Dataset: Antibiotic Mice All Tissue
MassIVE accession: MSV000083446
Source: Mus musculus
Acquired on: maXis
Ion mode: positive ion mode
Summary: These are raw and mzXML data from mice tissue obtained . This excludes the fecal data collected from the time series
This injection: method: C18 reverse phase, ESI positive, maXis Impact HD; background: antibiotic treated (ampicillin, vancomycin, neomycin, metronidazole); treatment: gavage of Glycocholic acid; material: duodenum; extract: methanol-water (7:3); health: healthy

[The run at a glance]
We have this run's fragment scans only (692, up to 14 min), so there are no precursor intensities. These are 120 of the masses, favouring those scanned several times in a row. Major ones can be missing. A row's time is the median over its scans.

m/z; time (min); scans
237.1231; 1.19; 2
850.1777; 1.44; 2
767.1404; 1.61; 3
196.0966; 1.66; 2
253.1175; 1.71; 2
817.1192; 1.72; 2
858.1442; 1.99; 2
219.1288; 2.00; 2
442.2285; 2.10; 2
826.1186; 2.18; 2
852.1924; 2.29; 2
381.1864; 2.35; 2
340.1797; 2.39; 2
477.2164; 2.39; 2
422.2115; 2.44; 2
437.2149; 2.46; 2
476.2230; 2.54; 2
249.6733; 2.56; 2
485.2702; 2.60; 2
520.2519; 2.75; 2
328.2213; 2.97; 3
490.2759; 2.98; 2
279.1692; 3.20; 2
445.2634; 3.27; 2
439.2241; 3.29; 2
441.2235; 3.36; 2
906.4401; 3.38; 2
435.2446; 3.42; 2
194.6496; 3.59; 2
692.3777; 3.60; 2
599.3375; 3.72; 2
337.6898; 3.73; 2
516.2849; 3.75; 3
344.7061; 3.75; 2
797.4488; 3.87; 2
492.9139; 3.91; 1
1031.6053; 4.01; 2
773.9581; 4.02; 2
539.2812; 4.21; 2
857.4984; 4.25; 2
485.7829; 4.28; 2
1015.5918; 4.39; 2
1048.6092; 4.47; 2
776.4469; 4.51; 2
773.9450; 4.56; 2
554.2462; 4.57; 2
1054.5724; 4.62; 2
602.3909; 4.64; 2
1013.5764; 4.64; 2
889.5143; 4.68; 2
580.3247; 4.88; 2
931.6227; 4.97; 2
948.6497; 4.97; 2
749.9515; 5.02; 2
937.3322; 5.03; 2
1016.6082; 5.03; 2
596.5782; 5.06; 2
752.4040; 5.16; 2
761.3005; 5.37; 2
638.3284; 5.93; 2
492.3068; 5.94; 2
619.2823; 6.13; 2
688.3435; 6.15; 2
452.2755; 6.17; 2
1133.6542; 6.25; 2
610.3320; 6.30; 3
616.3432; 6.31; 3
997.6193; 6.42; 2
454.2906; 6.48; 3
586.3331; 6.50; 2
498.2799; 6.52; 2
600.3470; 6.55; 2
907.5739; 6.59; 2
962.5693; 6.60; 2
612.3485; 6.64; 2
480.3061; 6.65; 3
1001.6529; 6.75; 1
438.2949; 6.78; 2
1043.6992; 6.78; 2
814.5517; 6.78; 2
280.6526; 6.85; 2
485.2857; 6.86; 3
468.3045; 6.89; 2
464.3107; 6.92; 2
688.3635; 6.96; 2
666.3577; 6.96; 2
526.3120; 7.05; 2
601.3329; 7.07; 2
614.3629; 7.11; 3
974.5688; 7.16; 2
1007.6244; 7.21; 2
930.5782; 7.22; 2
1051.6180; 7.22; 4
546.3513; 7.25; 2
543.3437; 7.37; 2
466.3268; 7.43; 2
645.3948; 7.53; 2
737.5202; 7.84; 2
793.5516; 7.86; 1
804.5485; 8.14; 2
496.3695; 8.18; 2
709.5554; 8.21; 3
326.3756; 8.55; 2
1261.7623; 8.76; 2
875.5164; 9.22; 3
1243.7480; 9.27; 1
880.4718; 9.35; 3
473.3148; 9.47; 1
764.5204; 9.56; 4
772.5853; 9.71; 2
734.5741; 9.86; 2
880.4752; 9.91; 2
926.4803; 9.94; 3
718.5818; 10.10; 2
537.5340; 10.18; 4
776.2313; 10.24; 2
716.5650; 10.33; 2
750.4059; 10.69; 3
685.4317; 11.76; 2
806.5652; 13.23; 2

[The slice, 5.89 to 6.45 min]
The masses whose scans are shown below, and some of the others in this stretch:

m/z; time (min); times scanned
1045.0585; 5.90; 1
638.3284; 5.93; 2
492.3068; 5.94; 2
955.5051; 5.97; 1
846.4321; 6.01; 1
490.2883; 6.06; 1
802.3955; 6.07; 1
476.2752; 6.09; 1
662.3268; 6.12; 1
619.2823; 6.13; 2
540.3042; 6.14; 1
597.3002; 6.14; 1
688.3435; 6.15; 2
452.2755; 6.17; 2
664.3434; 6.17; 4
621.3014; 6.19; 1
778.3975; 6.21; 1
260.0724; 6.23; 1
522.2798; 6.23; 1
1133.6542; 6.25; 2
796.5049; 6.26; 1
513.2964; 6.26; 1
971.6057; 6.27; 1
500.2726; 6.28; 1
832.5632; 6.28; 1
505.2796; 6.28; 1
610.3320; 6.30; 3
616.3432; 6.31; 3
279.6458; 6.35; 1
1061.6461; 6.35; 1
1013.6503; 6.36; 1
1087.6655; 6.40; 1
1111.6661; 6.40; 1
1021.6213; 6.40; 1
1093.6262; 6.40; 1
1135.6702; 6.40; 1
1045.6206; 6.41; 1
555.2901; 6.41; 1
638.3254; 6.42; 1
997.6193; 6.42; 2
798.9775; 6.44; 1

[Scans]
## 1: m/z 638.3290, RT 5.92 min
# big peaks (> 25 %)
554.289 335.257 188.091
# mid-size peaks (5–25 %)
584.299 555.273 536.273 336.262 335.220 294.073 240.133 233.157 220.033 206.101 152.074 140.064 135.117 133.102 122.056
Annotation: [M+H]+ of C29H52NO12P; a weak lead is Hexosyl LPE 18:3, CCC=CCC=CCC=CCCCCCCCC(=O)OC(CO)COP(=O)(O)OCCNC1OC(CO)C(O)C(O)C1O or something close to it.
Annotated peaks:
  135.117 C10H15+
  188.091 C8H14NO4+
  206.101 C8H16NO5+
  335.220 C20H31O4+
  335.257 C21H35O3+
  536.273 C28H43NO7P+
Chance of each structure for C29H52NO12P [M+H]+:
  Hexosyl LPE 18:3, CCC=CCC=CCC=CCCCCCCCC(=O)OC(CO)COP(=O)(O)OCCNC1OC(CO)C(O)C(O)C1O, p=19%
  CCC=CCC=CCC=CCCCCCCCC(=O)OCC(O)COP(=O)(O)OCCNCC1(O)OCC(O)C(O)C1O (in silico), p=7%
  CCC=CCC=CCC=CCCCCCCCC(=O)OC(CO)COP(=O)(O)OCCNCC1(O)OCC(O)C(O)C1O (in silico), p=4%
  other, p=70%

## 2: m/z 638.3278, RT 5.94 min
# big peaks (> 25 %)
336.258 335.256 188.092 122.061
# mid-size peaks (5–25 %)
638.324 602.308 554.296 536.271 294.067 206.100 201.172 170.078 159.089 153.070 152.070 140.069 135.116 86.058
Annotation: Likely Hexosyl LPE 18:3, CCC=CCC=CCC=CCCCCCCCC(=O)OC(CO)COP(=O)(O)OCCNC1OC(CO)C(O)C(O)C1O or a close isomer (C29H52NO12P, [M+H]+).
Annotated peaks:
  135.116 C10H15+
  152.070 C8H10NO2+
  188.092 C8H14NO4+
  335.256 C21H35O3+
  638.324 C29H53NO12P+ precursor
Chance of each structure for C29H52NO12P [M+H]+:
  Hexosyl LPE 18:3, CCC=CCC=CCC=CCCCCCCCC(=O)OC(CO)COP(=O)(O)OCCNC1OC(CO)C(O)C(O)C1O, p=47%
  other, p=53%

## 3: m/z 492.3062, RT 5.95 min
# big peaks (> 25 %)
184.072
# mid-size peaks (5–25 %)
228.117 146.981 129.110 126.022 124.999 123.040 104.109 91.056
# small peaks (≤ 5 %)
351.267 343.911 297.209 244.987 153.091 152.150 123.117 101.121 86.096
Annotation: A weak lead: LPC 16:2, C24H46NO7P, [M+H]+. This scan alone may not settle the call.
Annotated peaks:
  86.096 C5H12N+
  123.117 C9H15+
  124.999 C2H6O4P+
  153.091 C9H13O2+
  184.072 C5H15NO4P+

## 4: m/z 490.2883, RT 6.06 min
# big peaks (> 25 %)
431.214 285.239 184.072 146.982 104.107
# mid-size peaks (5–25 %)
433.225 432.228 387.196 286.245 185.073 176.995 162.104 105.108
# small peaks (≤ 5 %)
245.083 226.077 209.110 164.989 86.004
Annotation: A weak lead: LPC 14:0, C22H46NO7P, [M+Na]+. This scan alone may not settle the call.
Annotated peaks:
  104.107 C5H14NO+
  146.982 C2H5NaO4P+
  431.214 C19H37NaO7P+ (loss of C3H9N)

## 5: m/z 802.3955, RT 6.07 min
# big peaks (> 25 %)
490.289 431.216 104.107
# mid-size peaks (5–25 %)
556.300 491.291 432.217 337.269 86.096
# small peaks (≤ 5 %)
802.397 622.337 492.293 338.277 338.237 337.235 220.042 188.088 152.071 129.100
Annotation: Low-mass fragments fit 104.107 C5H14NO+, 86.096 C5H12N+.

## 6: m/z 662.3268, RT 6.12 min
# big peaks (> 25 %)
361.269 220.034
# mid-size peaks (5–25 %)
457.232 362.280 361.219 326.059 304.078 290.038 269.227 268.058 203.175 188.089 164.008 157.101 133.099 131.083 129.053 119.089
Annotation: Likely formula C29H54NO12P ([M+Na]+, ion C29H54NNaO12P+). Another ion of the same compound would help confirm this.
Annotated peaks:
  129.053 C6H9O3+
  157.101 C12H13+
  164.008 C2H8NNaO4P+
  188.089 C6H15NNaO4+
  220.034 C5H12NNaO5P+
  268.058 C15H10NO4+
  290.038 C8H14NNaO7P+
  361.269 C21H38NaO3+

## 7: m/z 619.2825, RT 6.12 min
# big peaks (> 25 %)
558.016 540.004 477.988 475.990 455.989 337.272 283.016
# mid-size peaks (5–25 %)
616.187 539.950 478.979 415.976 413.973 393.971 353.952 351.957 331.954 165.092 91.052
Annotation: Ion formula probably C27H49NaO12P+. Another ion of the same compound would help confirm this. Some main peaks are unassigned, so the spectrum may be mixed.

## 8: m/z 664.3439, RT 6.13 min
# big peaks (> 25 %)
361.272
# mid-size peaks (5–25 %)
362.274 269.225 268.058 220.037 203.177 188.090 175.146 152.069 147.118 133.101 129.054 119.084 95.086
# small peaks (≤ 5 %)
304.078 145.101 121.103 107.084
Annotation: Likely formula C31H54NO12P ([M+H]+, ion C31H55NO12P+).
Annotated peaks:
  95.086 C7H11+
  119.084 C9H11+
  129.054 C6H9O3+
  133.101 C10H13+
  152.069 C8H10NO2+
  188.090 C8H14NO4+
  268.058 C15H10NO4+
  269.225 C20H29+
  361.272 C23H37O3+
Chance of each structure for C31H54NO12P [M+H]+:
  CCCCCC=CCC=CCC=CCC=CCCCC(=O)OC(CO)COP(=O)(O)OCCNCC1(O)OCC(O)C(O)C1O (in silico), p=15%
  CCCCCC=CCC=CCC=CCC=CCCCC(=O)OCC(O)COP(=O)(O)OCCNCC1(O)OCC(O)C(O)C1O (in silico), p=5%
  other, p=80%

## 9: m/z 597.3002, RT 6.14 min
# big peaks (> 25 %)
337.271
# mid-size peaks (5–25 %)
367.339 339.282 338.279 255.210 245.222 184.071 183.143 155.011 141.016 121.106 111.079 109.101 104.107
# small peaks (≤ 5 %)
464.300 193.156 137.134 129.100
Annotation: A weak lead: LPI 18:2, C27H49O12P, [M+H]+. This scan alone may not settle the call.
Annotated peaks:
  109.101 C8H13+
  111.079 C7H11O+
  337.271 C21H37O3+

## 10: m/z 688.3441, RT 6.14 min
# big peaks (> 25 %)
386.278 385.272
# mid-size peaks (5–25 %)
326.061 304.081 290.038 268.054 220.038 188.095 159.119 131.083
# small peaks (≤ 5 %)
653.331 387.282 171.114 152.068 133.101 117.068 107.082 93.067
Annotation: Ion formula probably C33H55NO12P+.
Annotated peaks:
  133.101 C10H13+
  304.081 C15H14NO6+
  326.061 C10H17NO9P+
  385.272 C25H37O3+
Chance of each structure for C33H54NO12P [M+H]+:
  CCC=CCC=CCC=CCC=CCC=CCC=CCCC(=O)OC(CO)COP(=O)(O)OCCNCC1(O)OCC(O)C(O)C1O, p=33%
  CCC=CCC=CCC=CCC=CCC=CCC=CCCC(=O)OCC(O)COP(=O)(O)OCCNCC1(O)OCC(O)C(O)C1O, p=14%
  other, p=53%

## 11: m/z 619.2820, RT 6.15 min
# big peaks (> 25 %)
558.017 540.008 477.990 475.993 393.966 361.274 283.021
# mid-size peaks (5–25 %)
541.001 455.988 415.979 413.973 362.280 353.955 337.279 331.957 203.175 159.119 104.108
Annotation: Appears at about the same time as scan 9, and together they fit one molecule, C27H49O12P, as [M+H]+ there and [M+Na]+ here. The ion is then C27H49NaO12P+.

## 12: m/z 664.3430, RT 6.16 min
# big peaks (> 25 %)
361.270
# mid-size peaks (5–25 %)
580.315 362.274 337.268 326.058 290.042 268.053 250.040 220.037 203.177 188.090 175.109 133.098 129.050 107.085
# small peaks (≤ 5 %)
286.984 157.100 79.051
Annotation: Likely formula C31H54NO12P ([M+H]+, ion C31H55NO12P+). Some main peaks are unassigned, so the spectrum may be mixed.

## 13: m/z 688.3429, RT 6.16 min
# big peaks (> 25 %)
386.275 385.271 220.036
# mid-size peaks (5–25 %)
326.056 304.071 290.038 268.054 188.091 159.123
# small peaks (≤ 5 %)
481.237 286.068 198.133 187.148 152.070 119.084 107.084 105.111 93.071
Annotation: Ion formula probably C33H55NO12P+.
Annotated peaks:
  188.091 C8H14NO4+
  220.036 C7H11NO5P+
  304.071 C15H15NO4P+
  326.056 C17H13NO4P+
  385.271 C25H37O3+
Chance of each structure for C33H54NO12P [M+H]+:
  CCC=CCC=CCC=CCC=CCC=CCC=CCCC(=O)OC(CO)COP(=O)(O)OCCNCC1(O)OCC(O)C(O)C1O, p=33%
  CCC=CCC=CCC=CCC=CCC=CCC=CCCC(=O)OCC(O)COP(=O)(O)OCCNCC1(O)OCC(O)C(O)C1O, p=14%
  other, p=53%

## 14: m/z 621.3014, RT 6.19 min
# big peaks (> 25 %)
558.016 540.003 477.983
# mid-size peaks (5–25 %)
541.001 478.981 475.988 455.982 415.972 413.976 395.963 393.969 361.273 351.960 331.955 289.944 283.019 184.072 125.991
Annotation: The ion is C29H50O12P+. This scan alone may not settle the call. Some main peaks are unassigned, so the spectrum may be mixed.

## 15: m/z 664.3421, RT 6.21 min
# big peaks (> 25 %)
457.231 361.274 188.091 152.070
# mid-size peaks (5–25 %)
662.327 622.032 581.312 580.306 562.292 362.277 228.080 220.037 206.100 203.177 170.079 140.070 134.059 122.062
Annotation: Ion formula probably C31H55NO12P+.
Annotated peaks:
  134.059 C8H8NO+
  140.070 C7H10NO2+
  152.070 C8H10NO2+
  188.091 C8H14NO4+
  220.037 C7H11NO5P+
  228.080 C17H10N+
  361.274 C26H35N+•
  457.231 C23H38O7P+
  562.292 C30H45NO7P+
Chance of each structure for C31H54NO12P [M+H]+:
  CCCCCC=CCC=CCC=CCC=CCCCC(=O)OC(CO)COP(=O)(O)OCCNCC1(O)OCC(O)C(O)C1O (in silico), p=11%
  CCCCCC=CCC=CCC=CCC=CCCCC(=O)OCC(O)COP(=O)(O)OCCNCC1(O)OCC(O)C(O)C1O (in silico), p=3%
  other, p=86%

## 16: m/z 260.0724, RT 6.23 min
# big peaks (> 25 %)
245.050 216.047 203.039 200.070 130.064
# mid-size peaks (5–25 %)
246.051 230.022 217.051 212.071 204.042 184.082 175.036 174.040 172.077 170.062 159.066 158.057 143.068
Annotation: Low-mass fragments fit 159.066 C8H7N4+, 130.064 C9H8N+.

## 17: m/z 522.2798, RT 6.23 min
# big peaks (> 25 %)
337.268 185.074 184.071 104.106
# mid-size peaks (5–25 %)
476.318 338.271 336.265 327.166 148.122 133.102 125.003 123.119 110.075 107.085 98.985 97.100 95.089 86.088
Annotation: Likely formula C24H44NO9P ([M+H]+, ion C24H45NO9P+).
Annotated peaks:
  97.100 C7H13+
  104.106 C5H14NO+
  107.085 C8H11+
  327.166 C16H25NO6+•
  336.265 C17H39NO3P+

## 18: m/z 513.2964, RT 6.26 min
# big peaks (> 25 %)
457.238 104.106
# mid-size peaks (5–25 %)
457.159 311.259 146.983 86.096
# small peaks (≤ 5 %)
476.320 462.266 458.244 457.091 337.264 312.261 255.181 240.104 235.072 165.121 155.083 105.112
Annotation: Low-mass fragments fit 104.106 C5H14NO+, 86.096 C5H12N+.

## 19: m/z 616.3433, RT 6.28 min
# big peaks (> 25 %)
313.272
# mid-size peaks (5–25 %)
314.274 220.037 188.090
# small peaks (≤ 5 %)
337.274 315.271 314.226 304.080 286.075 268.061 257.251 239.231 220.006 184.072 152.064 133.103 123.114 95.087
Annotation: Likely formula C27H54NO12P ([M+H]+, ion C27H55NO12P+). Class: Glycerophospholipids.
Annotated peaks:
  188.090 C8H14NO4+
  313.272 C19H37O3+
Chance of each structure for C27H54NO12P [M+H]+:
  CCCCCCCCCCCCCCCC(=O)OCC(O)COP(=O)(O)OCCNCC1(O)OCC(O)C(O)C1O, p=23%
  CCCCCCCCCCCCCCCC(=O)OC(CO)COP(=O)(O)OCCNCC1(O)OCC(O)C(O)C1O, p=10%
  other, p=67%

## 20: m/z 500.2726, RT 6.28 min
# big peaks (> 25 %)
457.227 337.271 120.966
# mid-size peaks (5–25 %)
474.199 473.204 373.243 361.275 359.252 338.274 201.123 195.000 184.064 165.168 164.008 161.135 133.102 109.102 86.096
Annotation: Likely the lipid LPE 18:2 (C23H44NO7P, [M+Na]+).

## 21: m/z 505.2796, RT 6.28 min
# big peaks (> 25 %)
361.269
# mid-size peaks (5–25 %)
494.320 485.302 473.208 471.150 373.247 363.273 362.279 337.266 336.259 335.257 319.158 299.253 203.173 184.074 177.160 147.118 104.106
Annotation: Low-mass fragments fit 104.106 C5H14NO+.

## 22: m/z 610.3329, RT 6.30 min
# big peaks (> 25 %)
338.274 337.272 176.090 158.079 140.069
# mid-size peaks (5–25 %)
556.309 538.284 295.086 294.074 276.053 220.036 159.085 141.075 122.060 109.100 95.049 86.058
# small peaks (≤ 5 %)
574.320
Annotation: Ion formula probably C28H53NO11P+.
Annotated peaks:
  95.049 C6H7O+
  109.100 C8H13+
  122.060 C7H8NO+
  140.069 C7H10NO2+
  158.079 C7H12NO3+
  176.090 C7H14NO4+
  220.036 C7H11NO5P+
  294.074 C17H12NO4+
  337.272 C21H37O3+

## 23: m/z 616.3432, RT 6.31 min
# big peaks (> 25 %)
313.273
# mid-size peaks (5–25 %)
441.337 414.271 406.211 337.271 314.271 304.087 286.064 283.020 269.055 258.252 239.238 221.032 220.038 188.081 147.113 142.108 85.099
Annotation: Ion formula probably C27H55NO12P+. Class: Glycerophospholipids.
Annotated peaks:
  269.055 C12H14O5P+
  283.020 C8H12O9P+
  313.273 C19H37O3+
  337.271 C21H37O3+

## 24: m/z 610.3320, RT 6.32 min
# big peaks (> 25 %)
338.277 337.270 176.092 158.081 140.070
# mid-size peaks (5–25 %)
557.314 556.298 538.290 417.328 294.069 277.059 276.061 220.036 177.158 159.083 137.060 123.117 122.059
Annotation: Ion formula probably C28H53NO11P+.
Annotated peaks:
  122.059 C7H8NO+
  123.117 C9H15+
  140.070 C7H10NO2+
  158.081 C7H12NO3+
  176.092 C7H14NO4+
  220.036 C7H11NO5P+
  276.061 C10H15NO6P+
  538.290 C28H45NO7P+

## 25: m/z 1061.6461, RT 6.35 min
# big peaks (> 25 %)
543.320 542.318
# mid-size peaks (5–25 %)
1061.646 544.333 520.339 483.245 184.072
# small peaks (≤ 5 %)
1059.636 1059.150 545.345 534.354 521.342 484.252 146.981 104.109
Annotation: Ion formula probably C52H100N2NaO14P2+. Some main peaks are unassigned, so the spectrum may be mixed.

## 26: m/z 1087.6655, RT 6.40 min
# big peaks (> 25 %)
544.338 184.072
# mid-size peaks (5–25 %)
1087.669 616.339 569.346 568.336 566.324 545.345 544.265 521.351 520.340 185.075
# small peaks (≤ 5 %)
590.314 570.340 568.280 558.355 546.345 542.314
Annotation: The ion is C56H101N2O14P2+. Some main peaks are unassigned, so the spectrum may be mixed.

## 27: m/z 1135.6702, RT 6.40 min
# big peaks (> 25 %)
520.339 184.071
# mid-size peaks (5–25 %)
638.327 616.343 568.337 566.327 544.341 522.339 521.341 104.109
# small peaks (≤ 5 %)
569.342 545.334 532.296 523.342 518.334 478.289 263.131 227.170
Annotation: Ion formula probably C60H101N2O14P2+. This scan alone may not settle the call. Some main peaks are unassigned, so the spectrum may be mixed.

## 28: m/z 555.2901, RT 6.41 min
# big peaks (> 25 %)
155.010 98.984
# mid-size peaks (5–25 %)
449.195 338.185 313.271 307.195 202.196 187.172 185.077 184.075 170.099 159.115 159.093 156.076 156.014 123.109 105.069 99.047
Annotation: Likely the lipid LPI 16:0 (C25H49O12P, [M+H-H2O]+). This scan alone may not settle the call.
Annotated peaks:
  98.984 H4O4P+
  105.069 C8H9+
  155.010 C3H8O5P+
  313.271 C19H37O3+

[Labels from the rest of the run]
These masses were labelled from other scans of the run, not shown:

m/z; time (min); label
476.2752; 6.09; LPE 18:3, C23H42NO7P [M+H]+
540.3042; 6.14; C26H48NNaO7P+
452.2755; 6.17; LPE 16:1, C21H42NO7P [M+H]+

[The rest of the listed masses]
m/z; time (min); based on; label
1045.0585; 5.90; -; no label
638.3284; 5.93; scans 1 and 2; likely Hexosyl LPE 18:3 or an isomer, C29H52NO12P [M+H]+
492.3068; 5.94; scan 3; tentatively LPC 16:2, C24H46NO7P [M+H]+
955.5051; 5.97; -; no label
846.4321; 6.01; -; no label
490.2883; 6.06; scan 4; tentatively LPC 14:0, C22H46NO7P [M+Na]+
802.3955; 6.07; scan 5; no label
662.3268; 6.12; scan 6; probably C29H54NO12P [M+Na]+
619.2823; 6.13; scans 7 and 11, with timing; probably [M+Na]+ of the molecule that gives 597.3002 (tentatively LPI 18:2)
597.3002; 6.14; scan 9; tentatively LPI 18:2, C27H49O12P [M+H]+
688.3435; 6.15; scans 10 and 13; tentatively C33H55NO12P+
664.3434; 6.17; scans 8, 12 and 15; probably C31H54NO12P [M+H]+
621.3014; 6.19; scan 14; probably C29H50O12P+ (the spectrum may be mixed)
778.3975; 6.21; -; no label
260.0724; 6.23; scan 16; no label
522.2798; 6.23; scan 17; probably C24H44NO9P [M+H]+
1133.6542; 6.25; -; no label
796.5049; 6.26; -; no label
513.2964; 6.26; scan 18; no label
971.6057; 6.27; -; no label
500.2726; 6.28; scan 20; likely LPE 18:2, C23H44NO7P [M+Na]+
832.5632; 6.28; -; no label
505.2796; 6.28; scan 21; no label
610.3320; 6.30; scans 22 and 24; tentatively C28H53NO11P+
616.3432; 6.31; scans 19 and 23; probably C27H54NO12P [M+H]+
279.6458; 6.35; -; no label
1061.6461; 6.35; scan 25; tentatively C52H100N2NaO14P2+ (the spectrum may be mixed)
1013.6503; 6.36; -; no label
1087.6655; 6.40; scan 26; probably C56H101N2O14P2+ (the spectrum may be mixed)
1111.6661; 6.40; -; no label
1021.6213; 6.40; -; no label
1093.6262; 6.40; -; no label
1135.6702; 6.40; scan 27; tentatively C60H101N2O14P2+ (the spectrum may be mixed)
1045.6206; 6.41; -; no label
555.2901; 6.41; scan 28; likely LPI 16:0, C25H49O12P [M+H-H2O]+
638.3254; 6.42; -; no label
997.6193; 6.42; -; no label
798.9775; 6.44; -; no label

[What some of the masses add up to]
- At 6.14 min, 2 masses probably come from one molecule, tentatively LPI 18:2 (C27H49O12P): 597.3002 [M+H]+ and 619.2823 [M+Na]+.